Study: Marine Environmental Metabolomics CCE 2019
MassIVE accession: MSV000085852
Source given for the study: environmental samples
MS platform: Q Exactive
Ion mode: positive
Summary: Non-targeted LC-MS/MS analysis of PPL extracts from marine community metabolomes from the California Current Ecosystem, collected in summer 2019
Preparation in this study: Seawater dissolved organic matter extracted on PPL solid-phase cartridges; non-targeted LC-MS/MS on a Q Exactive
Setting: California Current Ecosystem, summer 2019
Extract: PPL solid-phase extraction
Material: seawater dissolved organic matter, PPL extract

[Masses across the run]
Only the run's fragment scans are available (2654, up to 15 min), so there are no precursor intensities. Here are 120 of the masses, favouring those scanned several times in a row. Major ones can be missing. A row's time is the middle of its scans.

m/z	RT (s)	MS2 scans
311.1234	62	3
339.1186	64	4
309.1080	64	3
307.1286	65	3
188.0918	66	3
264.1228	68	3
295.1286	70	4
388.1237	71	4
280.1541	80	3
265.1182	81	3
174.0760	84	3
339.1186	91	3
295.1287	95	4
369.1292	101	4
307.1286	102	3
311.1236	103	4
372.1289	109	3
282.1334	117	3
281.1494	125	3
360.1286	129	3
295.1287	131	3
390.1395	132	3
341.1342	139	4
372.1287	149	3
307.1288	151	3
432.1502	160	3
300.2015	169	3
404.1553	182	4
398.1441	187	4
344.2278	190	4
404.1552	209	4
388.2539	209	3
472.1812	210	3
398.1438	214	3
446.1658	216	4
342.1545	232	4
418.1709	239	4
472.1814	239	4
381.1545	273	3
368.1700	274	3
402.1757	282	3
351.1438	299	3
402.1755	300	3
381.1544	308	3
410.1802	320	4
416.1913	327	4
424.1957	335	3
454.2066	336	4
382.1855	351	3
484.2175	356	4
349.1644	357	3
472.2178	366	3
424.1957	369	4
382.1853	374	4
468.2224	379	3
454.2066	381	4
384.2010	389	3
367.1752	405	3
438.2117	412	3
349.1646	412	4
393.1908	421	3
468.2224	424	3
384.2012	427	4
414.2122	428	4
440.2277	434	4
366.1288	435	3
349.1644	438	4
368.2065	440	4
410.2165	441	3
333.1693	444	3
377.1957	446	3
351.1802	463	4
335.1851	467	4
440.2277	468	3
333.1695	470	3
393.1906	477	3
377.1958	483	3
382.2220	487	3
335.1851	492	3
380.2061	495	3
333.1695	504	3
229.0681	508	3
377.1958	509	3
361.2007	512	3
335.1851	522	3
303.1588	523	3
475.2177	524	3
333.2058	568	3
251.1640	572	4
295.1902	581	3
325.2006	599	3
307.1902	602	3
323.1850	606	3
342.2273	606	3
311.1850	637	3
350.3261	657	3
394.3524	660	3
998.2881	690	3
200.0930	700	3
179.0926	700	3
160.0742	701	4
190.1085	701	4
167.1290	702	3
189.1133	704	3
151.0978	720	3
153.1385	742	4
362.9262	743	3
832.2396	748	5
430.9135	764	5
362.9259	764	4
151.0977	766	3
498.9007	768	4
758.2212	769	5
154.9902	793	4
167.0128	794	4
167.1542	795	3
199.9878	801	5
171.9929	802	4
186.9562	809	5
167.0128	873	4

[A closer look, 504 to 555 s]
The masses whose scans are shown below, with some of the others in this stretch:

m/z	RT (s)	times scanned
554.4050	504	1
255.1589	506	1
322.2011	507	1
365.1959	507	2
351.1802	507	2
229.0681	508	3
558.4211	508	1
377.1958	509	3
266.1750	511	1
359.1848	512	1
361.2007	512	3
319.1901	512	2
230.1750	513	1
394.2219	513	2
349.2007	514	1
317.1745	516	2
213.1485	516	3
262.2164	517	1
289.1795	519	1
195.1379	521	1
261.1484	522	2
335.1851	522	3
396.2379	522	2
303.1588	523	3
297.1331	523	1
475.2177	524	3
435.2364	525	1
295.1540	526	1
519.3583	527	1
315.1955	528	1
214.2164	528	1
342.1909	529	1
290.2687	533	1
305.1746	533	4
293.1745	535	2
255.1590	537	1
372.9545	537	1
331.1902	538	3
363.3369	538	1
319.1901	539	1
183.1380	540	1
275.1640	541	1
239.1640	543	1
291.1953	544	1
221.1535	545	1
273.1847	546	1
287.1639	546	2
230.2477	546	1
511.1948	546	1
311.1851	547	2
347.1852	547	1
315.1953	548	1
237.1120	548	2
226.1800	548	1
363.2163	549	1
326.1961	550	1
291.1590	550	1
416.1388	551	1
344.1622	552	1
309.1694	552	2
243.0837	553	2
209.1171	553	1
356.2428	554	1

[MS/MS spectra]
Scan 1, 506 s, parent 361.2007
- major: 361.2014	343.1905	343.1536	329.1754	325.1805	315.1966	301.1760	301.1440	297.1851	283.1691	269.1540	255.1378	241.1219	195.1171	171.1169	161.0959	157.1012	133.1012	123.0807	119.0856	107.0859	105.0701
Ion formula C21H29O5+; adduct and structure open.
Structure candidates, most likely first:
  0.06 COC1CC(C)C2CC3OC(=O)CC4C(C)=CC(=O)C(C2(C)C1=O)C34C as [M+H]+
  0.04 11-Dihydro-12-norneoquassin, COC1=CC(C)C2CC3OC(O)CC4C(C)C(=O)C(O)C(C2(C)C1=O)C34C as [M+H-H2O]+
  0.90 none of these
Assigned peaks:
  105.0701 C8H9+
  107.0859 C8H11+
  119.0856 C9H11+
  123.0807 C8H11O+
  133.1012 C10H13+
  157.1012 C12H13+
  161.0959 C11H13O+
  171.1169 C13H15+ (loss of C8H14O5)
  195.1171 C15H15+ (loss of C6H14O5)
  241.1219 C16H17O2+ (loss of C5H12O3)
  255.1378 C17H19O2+ (loss of C4H10O3)
  269.1540 C18H21O2+ (loss of C3H8O3)
  283.1691 C19H23O2+ (loss of C2H6O3)
  297.1851 C20H25O2+ (loss of CH2O2 + H2O)
  301.1440 C18H21O4+ (loss of C3H8O)
  315.1966 C20H27O3+ (loss of CH2O2)
  325.1805 C21H25O3+ (loss of 2 H2O)
  329.1754 C20H25O4+ (loss of CH4O)
  343.1905 C21H27O4+ (loss of H2O)
  361.2014 precursor

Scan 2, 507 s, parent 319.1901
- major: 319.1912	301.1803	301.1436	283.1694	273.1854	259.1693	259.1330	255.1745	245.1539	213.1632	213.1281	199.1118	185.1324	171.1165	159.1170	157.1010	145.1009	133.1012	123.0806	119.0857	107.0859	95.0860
Ion formula C19H27O4+; adduct and structure open.
Assigned peaks:
  95.0860 C7H11+
  107.0859 C8H11+
  119.0857 C9H11+
  123.0806 C8H11O+ (loss of C11H16O3)
  133.1012 C10H13+ (loss of C9H14O4)
  145.1009 C11H13+ (loss of C8H14O4)
  157.1010 C12H13+ (loss of C7H14O4)
  159.1170 C12H15+ (loss of C7H12O4)
  171.1165 C13H15+ (loss of C6H12O4)
  185.1324 C14H17+ (loss of C5H10O4)
  199.1118 C14H15O+ (loss of C5H12O3)
  213.1281 C15H17O+ (loss of C4H10O3)
  245.1539 C16H21O2+ (loss of C3H6O2)
  255.1745 C18H23O+ (loss of CH2O2 + H2O)
  259.1330 C16H19O3+ (loss of C3H8O)
  259.1693 C17H23O2+ (loss of C2H4O2)
  273.1854 C18H25O2+ (loss of CH2O2)
  283.1694 C19H23O2+ (loss of 2 H2O)
  301.1803 C19H25O3+ (loss of H2O)
  319.1912 precursor

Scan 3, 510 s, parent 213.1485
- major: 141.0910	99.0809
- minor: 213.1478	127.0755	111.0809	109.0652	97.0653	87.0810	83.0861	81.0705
Ion formula C12H21O3+; adduct and structure open.
Assigned peaks:
  81.0705 C6H9+ (loss of C6H12O3)
  83.0861 C6H11+ (loss of C6H10O3)
  87.0810 C5H11O+ (loss of C7H10O2)
  97.0653 C6H9O+ (loss of C6H12O2)
  99.0809 C6H11O+ (loss of C6H10O2)
  109.0652 C7H9O+ (loss of C5H12O2)
  111.0809 C7H11O+ (loss of C5H10O2)
  127.0755 C7H11O2+ (loss of C5H10O)
  141.0910 C8H13O2+ (loss of C4H8O)
  213.1478 precursor

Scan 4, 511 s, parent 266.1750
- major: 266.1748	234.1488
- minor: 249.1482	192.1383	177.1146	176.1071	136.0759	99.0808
Ion formula C15H24NO3+; adduct and structure open.
Assigned peaks:
  99.0808 C6H11O+ (loss of C9H13NO2)
  136.0759 C8H10NO+ (loss of C7H14O2)
  176.1071 C11H14NO+ (loss of C4H10O2)
  192.1383 C12H18NO+ (loss of C3H6O2)
  234.1488 C14H20NO2+ (loss of CH4O)
  249.1482 C15H21O3+ (loss of NH3)
  266.1748 precursor

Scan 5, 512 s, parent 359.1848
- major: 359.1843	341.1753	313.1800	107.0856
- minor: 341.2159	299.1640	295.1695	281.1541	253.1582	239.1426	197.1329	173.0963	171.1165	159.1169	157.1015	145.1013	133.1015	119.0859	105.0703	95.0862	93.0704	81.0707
Ion formula C21H27O5+; adduct and structure open.
Assigned peaks:
  81.0707 C6H9+
  93.0704 C7H9+
  95.0862 C7H11+
  105.0703 C8H9+
  107.0856 C8H11+
  119.0859 C9H11+
  133.1015 C10H13+
  145.1013 C11H13+
  157.1015 C12H13+
  159.1169 C12H15+
  171.1165 C13H15+ (loss of C8H12O5)
  173.0963 C12H13O+ (loss of C9H14O4)
  197.1329 C15H17+ (loss of C6H10O5)
  239.1426 C17H19O+ (loss of C4H8O4)
  281.1541 C19H21O2+ (loss of C2H6O3)
  295.1695 C20H23O2+ (loss of CH2O2 + H2O)
  299.1640 C19H23O3+ (loss of C2H4O2)
  313.1800 C20H25O3+ (loss of CH2O2)
  341.1753 C21H25O4+ (loss of H2O)
  359.1843 precursor

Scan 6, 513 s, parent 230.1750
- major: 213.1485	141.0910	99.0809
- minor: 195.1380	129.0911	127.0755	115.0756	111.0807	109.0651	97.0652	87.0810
Likely formula C12H20O3 ([M+NH4]+, ion C12H24NO3+).
Assigned peaks:
  87.0810 C5H11O+ (loss of C7H13NO2)
  97.0652 C6H9O+ (loss of C6H15NO2)
  99.0809 C6H11O+ (loss of C6H13NO2)
  109.0651 C7H9O+
  111.0807 C7H11O+ (loss of C5H13NO2)
  115.0756 C6H11O2+ (loss of C6H13NO)
  127.0755 C7H11O2+ (loss of C5H13NO)
  129.0911 C7H13O2+ (loss of C5H11NO)
  141.0910 C8H13O2+ (loss of C4H11NO)
  195.1380 C12H19O2+ (loss of H2O + NH3)
  213.1485 C12H21O3+ (loss of NH3)

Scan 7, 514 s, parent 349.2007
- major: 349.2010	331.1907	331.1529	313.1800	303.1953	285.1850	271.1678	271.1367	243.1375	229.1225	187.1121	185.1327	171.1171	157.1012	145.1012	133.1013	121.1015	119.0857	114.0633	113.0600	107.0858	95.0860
Likely formula C20H28O5 ([M+H]+, ion C20H29O5+).
Assigned peaks:
  95.0860 C7H11+
  107.0858 C8H11+
  113.0600 C6H9O2+
  119.0857 C9H11+
  121.1015 C9H13+
  133.1013 C10H13+
  145.1012 C11H13+
  157.1012 C12H13+ (loss of C8H16O5)
  171.1171 C13H15+ (loss of C7H14O5)
  185.1327 C14H17+ (loss of C6H12O5)
  187.1121 C13H15O+ (loss of C7H14O4)
  229.1225 C15H17O2+ (loss of C5H12O3)
  243.1375 C16H19O2+ (loss of C4H10O3)
  285.1850 C19H25O2+ (loss of CH2O2 + H2O)
  303.1953 C19H27O3+ (loss of CH2O2)
  313.1800 C20H25O3+ (loss of 2 H2O)
  331.1907 C20H27O4+ (loss of H2O)
  349.2010 precursor

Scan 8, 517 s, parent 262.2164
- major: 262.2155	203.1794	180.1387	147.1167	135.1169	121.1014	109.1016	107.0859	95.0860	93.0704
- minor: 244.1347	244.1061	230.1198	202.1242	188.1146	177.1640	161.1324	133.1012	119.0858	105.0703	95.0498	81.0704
Formula candidates: C17H28NO+ 0.88. If C17H28NO+: fragments: 203.1794 C15H23+, 180.1387 C11H18NO+, 177.1640 C13H21+, 161.1324 C12H17+, 147.1167 C11H15+, 135.1169 C10H15+, 133.1012 C10H13+, 121.1014 C9H13+, 119.0858 C9H11+, 109.1016 C8H13+, 107.0859 C8H11+, 105.0703 C8H9+, 95.0860 C7H11+, 95.0498 C6H7O+, 93.0704 C7H9+, 81.0704 C6H9+.

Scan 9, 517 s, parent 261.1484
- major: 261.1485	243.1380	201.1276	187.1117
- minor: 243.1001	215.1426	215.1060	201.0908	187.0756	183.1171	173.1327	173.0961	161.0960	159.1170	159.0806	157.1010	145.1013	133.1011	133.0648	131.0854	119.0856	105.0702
Ion formula C16H21O3+; adduct and structure open.
Assigned peaks:
  105.0702 C8H9+ (loss of C8H12O3)
  119.0856 C9H11+ (loss of C7H10O3)
  131.0854 C10H11+ (loss of C6H10O3)
  133.0648 C9H9O+ (loss of C7H12O2)
  133.1011 C10H13+ (loss of C6H8O3)
  145.1013 C11H13+ (loss of C5H8O3)
  157.1010 C12H13+ (loss of C4H8O3)
  159.0806 C11H11O+ (loss of C5H10O2)
  159.1170 C12H15+ (loss of C4H6O3)
  161.0960 C11H13O+ (loss of C5H8O2)
  173.0961 C12H13O+ (loss of C4H8O2)
  173.1327 C13H17+ (loss of C3H4O3)
  183.1171 C14H15+ (loss of C2H6O3)
  187.0756 C12H11O2+ (loss of C4H10O)
  187.1117 C13H15O+ (loss of C3H6O2)
  201.0908 C13H13O2+ (loss of C3H8O)
  201.1276 C14H17O+ (loss of C2H4O2)
  215.1426 C15H19O+ (loss of CH2O2)
  243.1380 C16H19O2+ (loss of H2O)
  261.1485 precursor

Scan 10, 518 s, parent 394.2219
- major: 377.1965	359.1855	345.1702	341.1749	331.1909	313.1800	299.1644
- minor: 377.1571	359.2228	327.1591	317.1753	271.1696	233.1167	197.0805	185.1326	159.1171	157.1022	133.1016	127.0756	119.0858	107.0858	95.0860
Likely formula C21H28O6 ([M+NH4]+, ion C21H32NO6+).
Assigned peaks:
  95.0860 C7H11+
  107.0858 C8H11+
  119.0858 C9H11+
  127.0756 C7H11O2+
  133.1016 C10H13+
  157.1022 C12H13+
  159.1171 C12H15+
  185.1326 C14H17+
  197.0805 C10H13O4+ (loss of C11H19NO2)
  233.1167 C14H17O3+ (loss of C7H15NO3)
  271.1696 C18H23O2+ (loss of C3H9NO4)
  299.1644 C19H23O3+
  313.1800 C20H25O3+
  317.1753 C19H25O4+ (loss of C2H7NO2)
  327.1591 C20H23O4+
  331.1909 C20H27O4+ (loss of CH5NO2)
  341.1749 C21H25O4+ (loss of 2 H2O + NH3)
  345.1702 C20H25O5+
  359.1855 C21H27O5+ (loss of H2O + NH3)
  377.1965 C21H29O6+ (loss of NH3)

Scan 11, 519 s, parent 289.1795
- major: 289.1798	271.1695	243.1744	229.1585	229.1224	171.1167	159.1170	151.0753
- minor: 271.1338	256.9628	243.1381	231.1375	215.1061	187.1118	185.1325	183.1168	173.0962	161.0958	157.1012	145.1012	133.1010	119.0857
Ion formula C18H25O3+; adduct and structure open.
Assigned peaks:
  119.0857 C9H11+ (loss of C9H14O3)
  133.1010 C10H13+ (loss of C8H12O3)
  145.1012 C11H13+ (loss of C7H12O3)
  151.0753 C9H11O2+ (loss of C9H14O)
  157.1012 C12H13+ (loss of C6H12O3)
  159.1170 C12H15+ (loss of C6H10O3)
  161.0958 C11H13O+ (loss of C7H12O2)
  171.1167 C13H15+ (loss of C5H10O3)
  173.0962 C12H13O+ (loss of C6H12O2)
  183.1168 C14H15+ (loss of C4H10O3)
  185.1325 C14H17+ (loss of C4H8O3)
  187.1118 C13H15O+ (loss of C5H10O2)
  215.1061 C14H15O2+ (loss of C4H10O)
  229.1224 C15H17O2+ (loss of C3H8O)
  229.1585 C16H21O+ (loss of C2H4O2)
  231.1375 C15H19O2+ (loss of C3H6O)
  243.1381 C16H19O2+ (loss of C2H6O)
  243.1744 C17H23O+ (loss of CH2O2)
  271.1695 C18H23O2+ (loss of H2O)
  289.1798 precursor

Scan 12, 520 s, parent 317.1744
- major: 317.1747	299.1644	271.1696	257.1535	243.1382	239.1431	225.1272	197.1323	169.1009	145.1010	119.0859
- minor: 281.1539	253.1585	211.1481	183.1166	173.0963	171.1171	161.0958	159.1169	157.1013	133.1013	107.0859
Ion formula C19H25O4+; adduct and structure open.
Assigned peaks:
  107.0859 C8H11+
  119.0859 C9H11+ (loss of C10H14O4)
  133.1013 C10H13+ (loss of C9H12O4)
  145.1010 C11H13+ (loss of C8H12O4)
  157.1013 C12H13+ (loss of C7H12O4)
  159.1169 C12H15+ (loss of C7H10O4)
  161.0958 C11H13O+ (loss of C8H12O3)
  169.1009 C13H13+ (loss of C6H12O4)
  171.1171 C13H15+ (loss of C6H10O4)
  173.0963 C12H13O+ (loss of C7H12O3)
  183.1166 C14H15+ (loss of C5H10O4)
  197.1323 C15H17+ (loss of C4H8O4)
  211.1481 C16H19+ (loss of C3H6O4)
  225.1272 C16H17O+ (loss of C3H8O3)
  239.1431 C17H19O+ (loss of C2H6O3)
  243.1382 C16H19O2+ (loss of C3H6O2)
  253.1585 C18H21O+ (loss of CH2O2 + H2O)
  257.1535 C17H21O2+ (loss of C2H4O2)
  271.1696 C18H23O2+ (loss of CH2O2)
  281.1539 C19H21O2+ (loss of 2 H2O)
  299.1644 C19H23O3+ (loss of H2O)
  317.1747 precursor

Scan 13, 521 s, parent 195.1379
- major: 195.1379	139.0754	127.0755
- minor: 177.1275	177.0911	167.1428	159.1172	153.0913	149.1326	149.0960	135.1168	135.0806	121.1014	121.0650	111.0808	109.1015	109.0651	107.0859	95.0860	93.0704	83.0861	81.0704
Ion formula C12H19O2+; adduct and structure open.
Assigned peaks:
  81.0704 C6H9+ (loss of C6H10O2)
  83.0861 C6H11+ (loss of C6H8O2)
  93.0704 C7H9+ (loss of C5H10O2)
  95.0860 C7H11+ (loss of C5H8O2)
  107.0859 C8H11+ (loss of C4H8O2)
  109.0651 C7H9O+ (loss of C5H10O)
  109.1015 C8H13+ (loss of C4H6O2)
  111.0808 C7H11O+ (loss of C5H8O)
  121.0650 C8H9O+ (loss of C4H10O)
  121.1014 C9H13+ (loss of C3H6O2)
  127.0755 C7H11O2+ (loss of C5H8)
  135.0806 C9H11O+ (loss of C3H8O)
  135.1168 C10H15+ (loss of C2H4O2)
  139.0754 C8H11O2+ (loss of C4H8)
  149.0960 C10H13O+ (loss of C2H6O)
  149.1326 C11H17+ (loss of CH2O2)
  153.0913 C9H13O2+ (loss of C3H6)
  159.1172 C12H15+ (loss of 2 H2O)
  167.1428 C11H19O+ (loss of CO)
  177.1275 C12H17O+ (loss of H2O)
  195.1379 precursor

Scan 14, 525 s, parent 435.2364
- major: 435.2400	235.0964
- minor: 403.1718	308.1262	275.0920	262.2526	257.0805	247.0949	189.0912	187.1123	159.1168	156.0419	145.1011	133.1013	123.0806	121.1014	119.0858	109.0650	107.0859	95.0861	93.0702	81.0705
Low-mass fragments fit 159.1168 C12H15+, 145.1011 C11H13+, 133.1013 C10H13+, 123.0806 C8H11O+, 121.1014 C9H13+, 119.0858 C9H11+, 109.0650 C7H9O+, 107.0859 C8H11+, 95.0861 C7H11+, 93.0702 C7H9+, 81.0705 C6H9+. Formula candidates: C24H35O7+ 0.11.

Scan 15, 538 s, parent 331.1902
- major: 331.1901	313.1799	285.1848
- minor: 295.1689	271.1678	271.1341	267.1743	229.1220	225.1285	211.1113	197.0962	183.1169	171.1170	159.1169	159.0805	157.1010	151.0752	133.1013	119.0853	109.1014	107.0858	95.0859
Ion formula C20H27O4+; adduct and structure open.
Assigned peaks:
  95.0859 C7H11+
  107.0858 C8H11+
  109.1014 C8H13+
  119.0853 C9H11+
  133.1013 C10H13+ (loss of C10H14O4)
  151.0752 C9H11O2+ (loss of C11H16O2)
  157.1010 C12H13+ (loss of C8H14O4)
  159.0805 C11H11O+ (loss of C9H16O3)
  159.1169 C12H15+ (loss of C8H12O4)
  171.1170 C13H15+ (loss of C7H12O4)
  183.1169 C14H15+ (loss of C6H12O4)
  197.0962 C14H13O+ (loss of C6H14O3)
  211.1113 C15H15O+ (loss of C5H12O3)
  225.1285 C16H17O+ (loss of C4H10O3)
  229.1220 C15H17O2+ (loss of C5H10O2)
  267.1743 C19H23O+ (loss of CH2O2 + H2O)
  271.1341 C17H19O3+ (loss of C3H8O)
  285.1848 C19H25O2+ (loss of CH2O2)
  295.1689 C20H23O2+ (loss of 2 H2O)
  313.1799 C20H25O3+ (loss of H2O)
  331.1901 precursor

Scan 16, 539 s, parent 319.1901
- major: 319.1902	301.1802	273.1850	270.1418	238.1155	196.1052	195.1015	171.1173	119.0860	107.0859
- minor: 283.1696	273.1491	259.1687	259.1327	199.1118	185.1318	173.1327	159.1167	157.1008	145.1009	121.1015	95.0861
Ion formula C19H27O4+; adduct and structure open.
Assigned peaks:
  95.0861 C7H11+
  107.0859 C8H11+
  119.0860 C9H11+
  121.1015 C9H13+ (loss of C10H14O4)
  145.1009 C11H13+ (loss of C8H14O4)
  157.1008 C12H13+ (loss of C7H14O4)
  159.1167 C12H15+ (loss of C7H12O4)
  171.1173 C13H15+ (loss of C6H12O4)
  173.1327 C13H17+ (loss of C6H10O4)
  195.1015 C11H15O3+ (loss of C8H12O)
  199.1118 C14H15O+ (loss of C5H12O3)
  259.1327 C16H19O3+ (loss of C3H8O)
  273.1491 C17H21O3+ (loss of C2H6O)
  273.1850 C18H25O2+ (loss of CH2O2)
  283.1696 C19H23O2+ (loss of 2 H2O)
  301.1802 C19H25O3+ (loss of H2O)
  319.1902 precursor

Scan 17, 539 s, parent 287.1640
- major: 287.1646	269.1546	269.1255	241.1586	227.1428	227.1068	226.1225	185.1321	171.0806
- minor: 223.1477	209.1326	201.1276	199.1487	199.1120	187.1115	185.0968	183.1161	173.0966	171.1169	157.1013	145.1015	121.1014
Ion formula C18H23O3+; adduct and structure open.
Assigned peaks:
  121.1014 C9H13+ (loss of C9H10O3)
  145.1015 C11H13+ (loss of C7H10O3)
  157.1013 C12H13+ (loss of C6H10O3)
  171.0806 C12H11O+ (loss of C6H12O2)
  171.1169 C13H15+ (loss of C5H8O3)
  173.0966 C12H13O+ (loss of C6H10O2)
  185.0968 C13H13O+ (loss of C5H10O2)
  185.1321 C14H17+ (loss of C4H6O3)
  187.1115 C13H15O+ (loss of C5H8O2)
  199.1120 C14H15O+ (loss of C4H8O2)
  199.1487 C15H19+ (loss of C3H4O3)
  201.1276 C14H17O+ (loss of C4H6O2)
  209.1326 C16H17+ (loss of C2H6O3)
  223.1477 C17H19+ (loss of CH2O2 + H2O)
  227.1068 C15H15O2+ (loss of C3H8O)
  227.1428 C16H19O+ (loss of C2H4O2)
  241.1586 C17H21O+ (loss of CH2O2)
  269.1546 C18H21O2+ (loss of H2O)
  287.1646 precursor

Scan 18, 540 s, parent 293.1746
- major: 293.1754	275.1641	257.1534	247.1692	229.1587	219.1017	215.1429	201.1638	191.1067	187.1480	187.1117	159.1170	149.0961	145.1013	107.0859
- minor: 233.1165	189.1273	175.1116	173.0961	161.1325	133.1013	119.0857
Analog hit: parthenolide | C=C1C(=O)OC2C1CCC(C)=CCCC1(C)OC21 | [M+H]+ | delta +44.0262 | +C2H4O. So [M+H]+ of C17H24O4. The formula is firmer than the structure.
Assigned peaks:
  107.0859 C8H11+ (loss of C9H14O4)
  119.0857 C9H11+ (loss of C8H14O4)
  133.1013 C10H13+ (loss of C7H12O4)
  145.1013 C11H13+ (loss of C6H12O4)
  149.0961 C10H13O+ (loss of C7H12O3)
  159.1170 C12H15+ (loss of C5H10O4)
  161.1325 C12H17+ (loss of C5H8O4)
  173.0961 C12H13O+ (loss of C5H12O3)
  175.1116 C12H15O+ (loss of C5H10O3)
  187.1117 C13H15O+ (loss of C4H10O3)
  187.1480 C14H19+ (loss of C3H6O4)
  189.1273 C13H17O+ (loss of C4H8O3)
  191.1067 C12H15O2+ (loss of C5H10O2)
  215.1429 C15H19O+ (loss of C2H6O3)
  219.1017 C13H15O3+ (loss of C4H10O)
  229.1587 C16H21O+ (loss of CH2O2 + H2O)
  247.1692 C16H23O2+ (loss of CH2O2)
  257.1534 C17H21O2+ (loss of 2 H2O)
  275.1641 C17H23O3+ (loss of H2O)
  293.1754 precursor

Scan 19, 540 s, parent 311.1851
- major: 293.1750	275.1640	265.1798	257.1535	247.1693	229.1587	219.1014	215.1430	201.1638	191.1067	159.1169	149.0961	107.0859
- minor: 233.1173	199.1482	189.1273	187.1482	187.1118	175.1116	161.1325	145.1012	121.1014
Level 3: related to the [M+H]+ ion of 5,8-Dihydroxy-3,5,8-trimethyl-4a,5,6,7,7a,8,9,9a-octahydroazuleno[6,5-b]furan-2(4H)-one, CC1=C2CC3C(CCC3(C)O)C(C)(O)CC2OC1=O, with +C2H4O (+44.0262 Da). That gives C17H26O5 ([M+H]+). The link is tentative.
Assigned peaks:
  107.0859 C8H11+
  121.1014 C9H13+ (loss of C8H14O5)
  145.1012 C11H13+ (loss of C6H14O5)
  149.0961 C10H13O+ (loss of C7H14O4)
  159.1169 C12H15+ (loss of C5H12O5)
  161.1325 C12H17+ (loss of C5H10O5)
  175.1116 C12H15O+ (loss of C5H12O4)
  187.1482 C14H19+ (loss of C3H8O5)
  189.1273 C13H17O+ (loss of C4H10O4)
  191.1067 C12H15O2+ (loss of C5H12O3)
  215.1430 C15H19O+
  229.1587 C16H21O+
  233.1173 C14H17O3+
  247.1693 C16H23O2+ (loss of CH2O2 + H2O)
  257.1535 C17H21O2+ (loss of 3 H2O)
  275.1640 C17H23O3+ (loss of 2 H2O)
  293.1750 C17H25O4+ (loss of H2O)

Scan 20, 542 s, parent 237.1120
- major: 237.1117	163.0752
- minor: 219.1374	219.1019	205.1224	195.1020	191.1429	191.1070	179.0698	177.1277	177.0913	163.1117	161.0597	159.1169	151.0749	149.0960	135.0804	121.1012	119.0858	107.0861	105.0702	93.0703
Ion formula C13H17O4+; adduct and structure open. May be an in-source fragment.
Assigned peaks:
  93.0703 C7H9+ (loss of C6H8O4)
  105.0702 C8H9+ (loss of C5H8O4)
  107.0861 C8H11+ (loss of C5H6O4)
  119.0858 C9H11+ (loss of C4H6O4)
  121.1012 C9H13+ (loss of C4H4O4)
  135.0804 C9H11O+ (loss of C4H6O3)
  149.0960 C10H13O+ (loss of C3H4O3)
  151.0749 C9H11O2+ (loss of C4H6O2)
  159.1169 C12H15+ (loss of CH2O4)
  161.0597 C10H9O2+ (loss of C3H8O2)
  163.0752 C10H11O2+ (loss of C3H6O2)
  163.1117 C11H15O+ (loss of C2H2O3)
  177.0913 C11H13O2+ (loss of C2H4O2)
  179.0698 C10H11O3+ (loss of C3H6O)
  191.1070 C12H15O2+ (loss of CH2O2)
  195.1020 C11H15O3+ (loss of C2H2O)
  219.1019 C13H15O3+ (loss of H2O)
  237.1117 precursor

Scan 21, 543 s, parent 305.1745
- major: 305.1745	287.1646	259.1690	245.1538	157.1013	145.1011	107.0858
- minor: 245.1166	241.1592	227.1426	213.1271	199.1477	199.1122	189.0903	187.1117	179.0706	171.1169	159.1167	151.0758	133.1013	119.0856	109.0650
Ion formula C18H25O4+; adduct and structure open.
Assigned peaks:
  107.0858 C8H11+ (loss of C10H14O4)
  109.0650 C7H9O+ (loss of C11H16O3)
  119.0856 C9H11+ (loss of C9H14O4)
  133.1013 C10H13+ (loss of C8H12O4)
  145.1011 C11H13+ (loss of C7H12O4)
  151.0758 C9H11O2+ (loss of C9H14O2)
  157.1013 C12H13+ (loss of C6H12O4)
  159.1167 C12H15+ (loss of C6H10O4)
  171.1169 C13H15+ (loss of C5H10O4)
  179.0706 C10H11O3+ (loss of C8H14O)
  187.1117 C13H15O+ (loss of C5H10O3)
  199.1122 C14H15O+ (loss of C4H10O3)
  199.1477 C15H19+ (loss of C3H6O4)
  213.1271 C15H17O+ (loss of C3H8O3)
  227.1426 C16H19O+ (loss of C2H6O3)
  241.1592 C17H21O+ (loss of CH2O2 + H2O)
  245.1538 C16H21O2+ (loss of C2H4O2)
  259.1690 C17H23O2+ (loss of CH2O2)
  287.1646 C18H23O3+ (loss of H2O)
  305.1745 precursor

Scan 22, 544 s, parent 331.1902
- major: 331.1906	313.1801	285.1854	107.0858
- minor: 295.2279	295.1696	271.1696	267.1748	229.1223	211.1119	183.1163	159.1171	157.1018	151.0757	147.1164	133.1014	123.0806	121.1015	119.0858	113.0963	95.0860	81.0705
Ion formula C20H27O4+; adduct and structure open.
Assigned peaks:
  81.0705 C6H9+
  95.0860 C7H11+
  107.0858 C8H11+
  113.0963 C7H13O+
  119.0858 C9H11+
  121.1015 C9H13+
  123.0806 C8H11O+
  133.1014 C10H13+ (loss of C10H14O4)
  147.1164 C11H15+ (loss of C9H12O4)
  151.0757 C9H11O2+ (loss of C11H16O2)
  157.1018 C12H13+ (loss of C8H14O4)
  159.1171 C12H15+ (loss of C8H12O4)
  183.1163 C14H15+ (loss of C6H12O4)
  211.1119 C15H15O+ (loss of C5H12O3)
  229.1223 C15H17O2+ (loss of C5H10O2)
  267.1748 C19H23O+ (loss of CH2O2 + H2O)
  271.1696 C18H23O2+ (loss of C2H4O2)
  285.1854 C19H25O2+ (loss of CH2O2)
  295.1696 C20H23O2+ (loss of 2 H2O)
  313.1801 C20H25O3+ (loss of H2O)
  331.1906 precursor

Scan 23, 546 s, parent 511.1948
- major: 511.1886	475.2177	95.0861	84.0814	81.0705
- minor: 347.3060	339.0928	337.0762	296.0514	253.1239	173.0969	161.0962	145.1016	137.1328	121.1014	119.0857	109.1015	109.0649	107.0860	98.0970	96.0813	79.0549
Low-mass fragments fit 145.1016 C11H13+, 137.1328 C10H17+, 109.1015 C8H13+, 109.0649 C7H9O+, 107.0860 C8H11+, 98.0970 C6H12N+, 96.0813 C6H10N+, 95.0861 C7H11+, 84.0814 C5H10N+, 81.0705 C6H9+. Often a marker: 84.0814 (lysine or pipecolate immonium); isomers are possible.

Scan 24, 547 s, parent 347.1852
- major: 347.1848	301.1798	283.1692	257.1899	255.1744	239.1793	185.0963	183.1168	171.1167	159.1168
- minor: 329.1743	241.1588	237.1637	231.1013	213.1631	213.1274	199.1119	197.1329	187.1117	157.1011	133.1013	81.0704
Ion formula C20H27O5+; adduct and structure open.
Assigned peaks:
  81.0704 C6H9+
  133.1013 C10H13+
  157.1011 C12H13+ (loss of C8H14O5)
  159.1168 C12H15+ (loss of C8H12O5)
  171.1167 C13H15+ (loss of C7H12O5)
  183.1168 C14H15+ (loss of C6H12O5)
  185.0963 C13H13O+ (loss of C7H14O4)
  187.1117 C13H15O+ (loss of C7H12O4)
  197.1329 C15H17+ (loss of C5H10O5)
  199.1119 C14H15O+ (loss of C6H12O4)
  213.1274 C15H17O+ (loss of C5H10O4)
  231.1013 C14H15O3+ (loss of C6H12O2)
  237.1637 C18H21+ (loss of C2H6O5)
  239.1793 C18H23+ (loss of C2H4O5)
  241.1588 C17H21O+ (loss of C3H6O4)
  255.1744 C18H23O+ (loss of C2H4O4)
  257.1899 C18H25O+ (loss of C2H2O4)
  283.1692 C19H23O2+ (loss of CH2O2 + H2O)
  301.1798 C19H25O3+ (loss of CH2O2)
  347.1848 precursor

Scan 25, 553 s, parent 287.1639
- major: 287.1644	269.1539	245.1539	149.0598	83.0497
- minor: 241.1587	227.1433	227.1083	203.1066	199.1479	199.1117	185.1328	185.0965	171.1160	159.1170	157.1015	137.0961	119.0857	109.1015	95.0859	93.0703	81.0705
Ion formula C18H23O3+; adduct and structure open.
Assigned peaks:
  81.0705 C6H9+
  83.0497 C5H7O+
  93.0703 C7H9+ (loss of C11H14O3)
  95.0859 C7H11+ (loss of C11H12O3)
  109.1015 C8H13+ (loss of C10H10O3)
  119.0857 C9H11+ (loss of C9H12O3)
  137.0961 C9H13O+ (loss of C9H10O2)
  149.0598 C9H9O2+ (loss of C9H14O)
  157.1015 C12H13+ (loss of C6H10O3)
  159.1170 C12H15+ (loss of C6H8O3)
  185.0965 C13H13O+ (loss of C5H10O2)
  185.1328 C14H17+ (loss of C4H6O3)
  199.1117 C14H15O+ (loss of C4H8O2)
  199.1479 C15H19+ (loss of C3H4O3)
  203.1066 C13H15O2+ (loss of C5H8O)
  227.1433 C16H19O+ (loss of C2H4O2)
  241.1587 C17H21O+ (loss of CH2O2)
  245.1539 C16H21O2+ (loss of C2H2O)
  269.1539 C18H21O2+ (loss of H2O)
  287.1644 precursor

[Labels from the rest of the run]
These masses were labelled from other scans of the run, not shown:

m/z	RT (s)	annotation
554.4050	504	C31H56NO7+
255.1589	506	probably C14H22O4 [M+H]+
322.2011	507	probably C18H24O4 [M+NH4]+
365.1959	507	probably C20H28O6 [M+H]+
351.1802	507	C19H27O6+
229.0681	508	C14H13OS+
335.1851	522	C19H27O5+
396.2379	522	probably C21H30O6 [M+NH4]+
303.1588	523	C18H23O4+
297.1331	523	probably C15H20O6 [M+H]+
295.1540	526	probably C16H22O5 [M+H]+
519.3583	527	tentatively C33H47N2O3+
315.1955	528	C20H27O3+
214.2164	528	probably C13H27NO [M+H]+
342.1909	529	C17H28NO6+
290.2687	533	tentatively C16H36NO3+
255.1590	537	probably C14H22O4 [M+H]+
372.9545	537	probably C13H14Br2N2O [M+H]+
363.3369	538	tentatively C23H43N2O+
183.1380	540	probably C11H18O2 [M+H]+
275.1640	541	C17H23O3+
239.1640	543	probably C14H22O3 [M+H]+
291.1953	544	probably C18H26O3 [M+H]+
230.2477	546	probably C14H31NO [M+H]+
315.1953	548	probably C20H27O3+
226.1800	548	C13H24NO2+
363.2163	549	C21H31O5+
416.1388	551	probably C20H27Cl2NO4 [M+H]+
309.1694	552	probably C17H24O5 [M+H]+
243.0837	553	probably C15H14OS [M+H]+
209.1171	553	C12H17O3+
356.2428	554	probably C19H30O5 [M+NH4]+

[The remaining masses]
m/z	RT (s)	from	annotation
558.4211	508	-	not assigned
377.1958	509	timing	probably [M+H]+ of the molecule that gives 394.2219 (C21H28O6)
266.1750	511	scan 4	C15H24NO3+
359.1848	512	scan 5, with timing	probably [M+H-H2O]+ of the molecule that gives 394.2219 (C21H28O6)
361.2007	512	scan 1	C21H29O5+
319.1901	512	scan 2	C19H27O4+
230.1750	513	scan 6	probably C12H20O3 [M+NH4]+
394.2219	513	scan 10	probably C21H28O6 [M+NH4]+
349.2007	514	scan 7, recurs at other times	probably C20H28O5 [M+H]+ (perhaps background, or a peak's tail)
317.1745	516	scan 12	C19H25O4+
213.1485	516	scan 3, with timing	probably [M+H]+ of the molecule that gives 230.1750 (C12H20O3)
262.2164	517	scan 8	not assigned
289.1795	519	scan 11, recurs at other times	C18H25O3+ (perhaps background, or a peak's tail)
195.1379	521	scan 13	C12H19O2+
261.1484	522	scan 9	C16H21O3+
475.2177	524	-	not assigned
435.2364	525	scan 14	not assigned
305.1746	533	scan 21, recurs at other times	C18H25O4+ (perhaps background, or a peak's tail)
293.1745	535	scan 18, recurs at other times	probably C17H24O4 [M+H]+ (perhaps background, or a peak's tail)
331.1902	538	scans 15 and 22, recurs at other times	C20H27O4+ (perhaps background, or a peak's tail)
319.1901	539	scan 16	C19H27O4+
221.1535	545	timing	probably [M+H-H2O]+ of the molecule that gives 239.1640 (C14H22O3)
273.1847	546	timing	probably [M+H-H2O]+ of the molecule that gives 291.1953 (C18H26O3)
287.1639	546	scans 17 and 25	C18H23O3+
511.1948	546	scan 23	not assigned
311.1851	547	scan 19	probably C17H26O5 [M+H]+
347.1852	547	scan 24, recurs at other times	C20H27O5+ (perhaps background, or a peak's tail)
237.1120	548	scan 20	C13H17O4+
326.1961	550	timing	probably [M+NH4]+ of the molecule that gives 309.1694 (C17H24O5)
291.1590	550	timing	probably [M+H-H2O]+ of the molecule that gives 309.1694 (C17H24O5)
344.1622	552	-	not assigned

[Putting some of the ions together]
- At 513 s, 2 masses probably come from one molecule, C12H20O3: 230.1750 [M+NH4]+ and 213.1485 [M+H]+.
- At 513 s, 3 masses probably come from one molecule, C21H28O6: 394.2219 [M+NH4]+, 377.1958 [M+H]+ and 359.1848 [M+H-H2O]+.
- At 543 s, 2 masses probably come from one molecule, C14H22O3: 239.1640 [M+H]+ and 221.1535 [M+H-H2O]+.
- At 544 s, 2 masses probably come from one molecule, C18H26O3: 291.1953 [M+H]+ and 273.1847 [M+H-H2O]+.
- At 552 s, 3 masses probably come from one molecule, C17H24O5: 309.1694 [M+H]+, 326.1961 [M+NH4]+ and 291.1590 [M+H-H2O]+.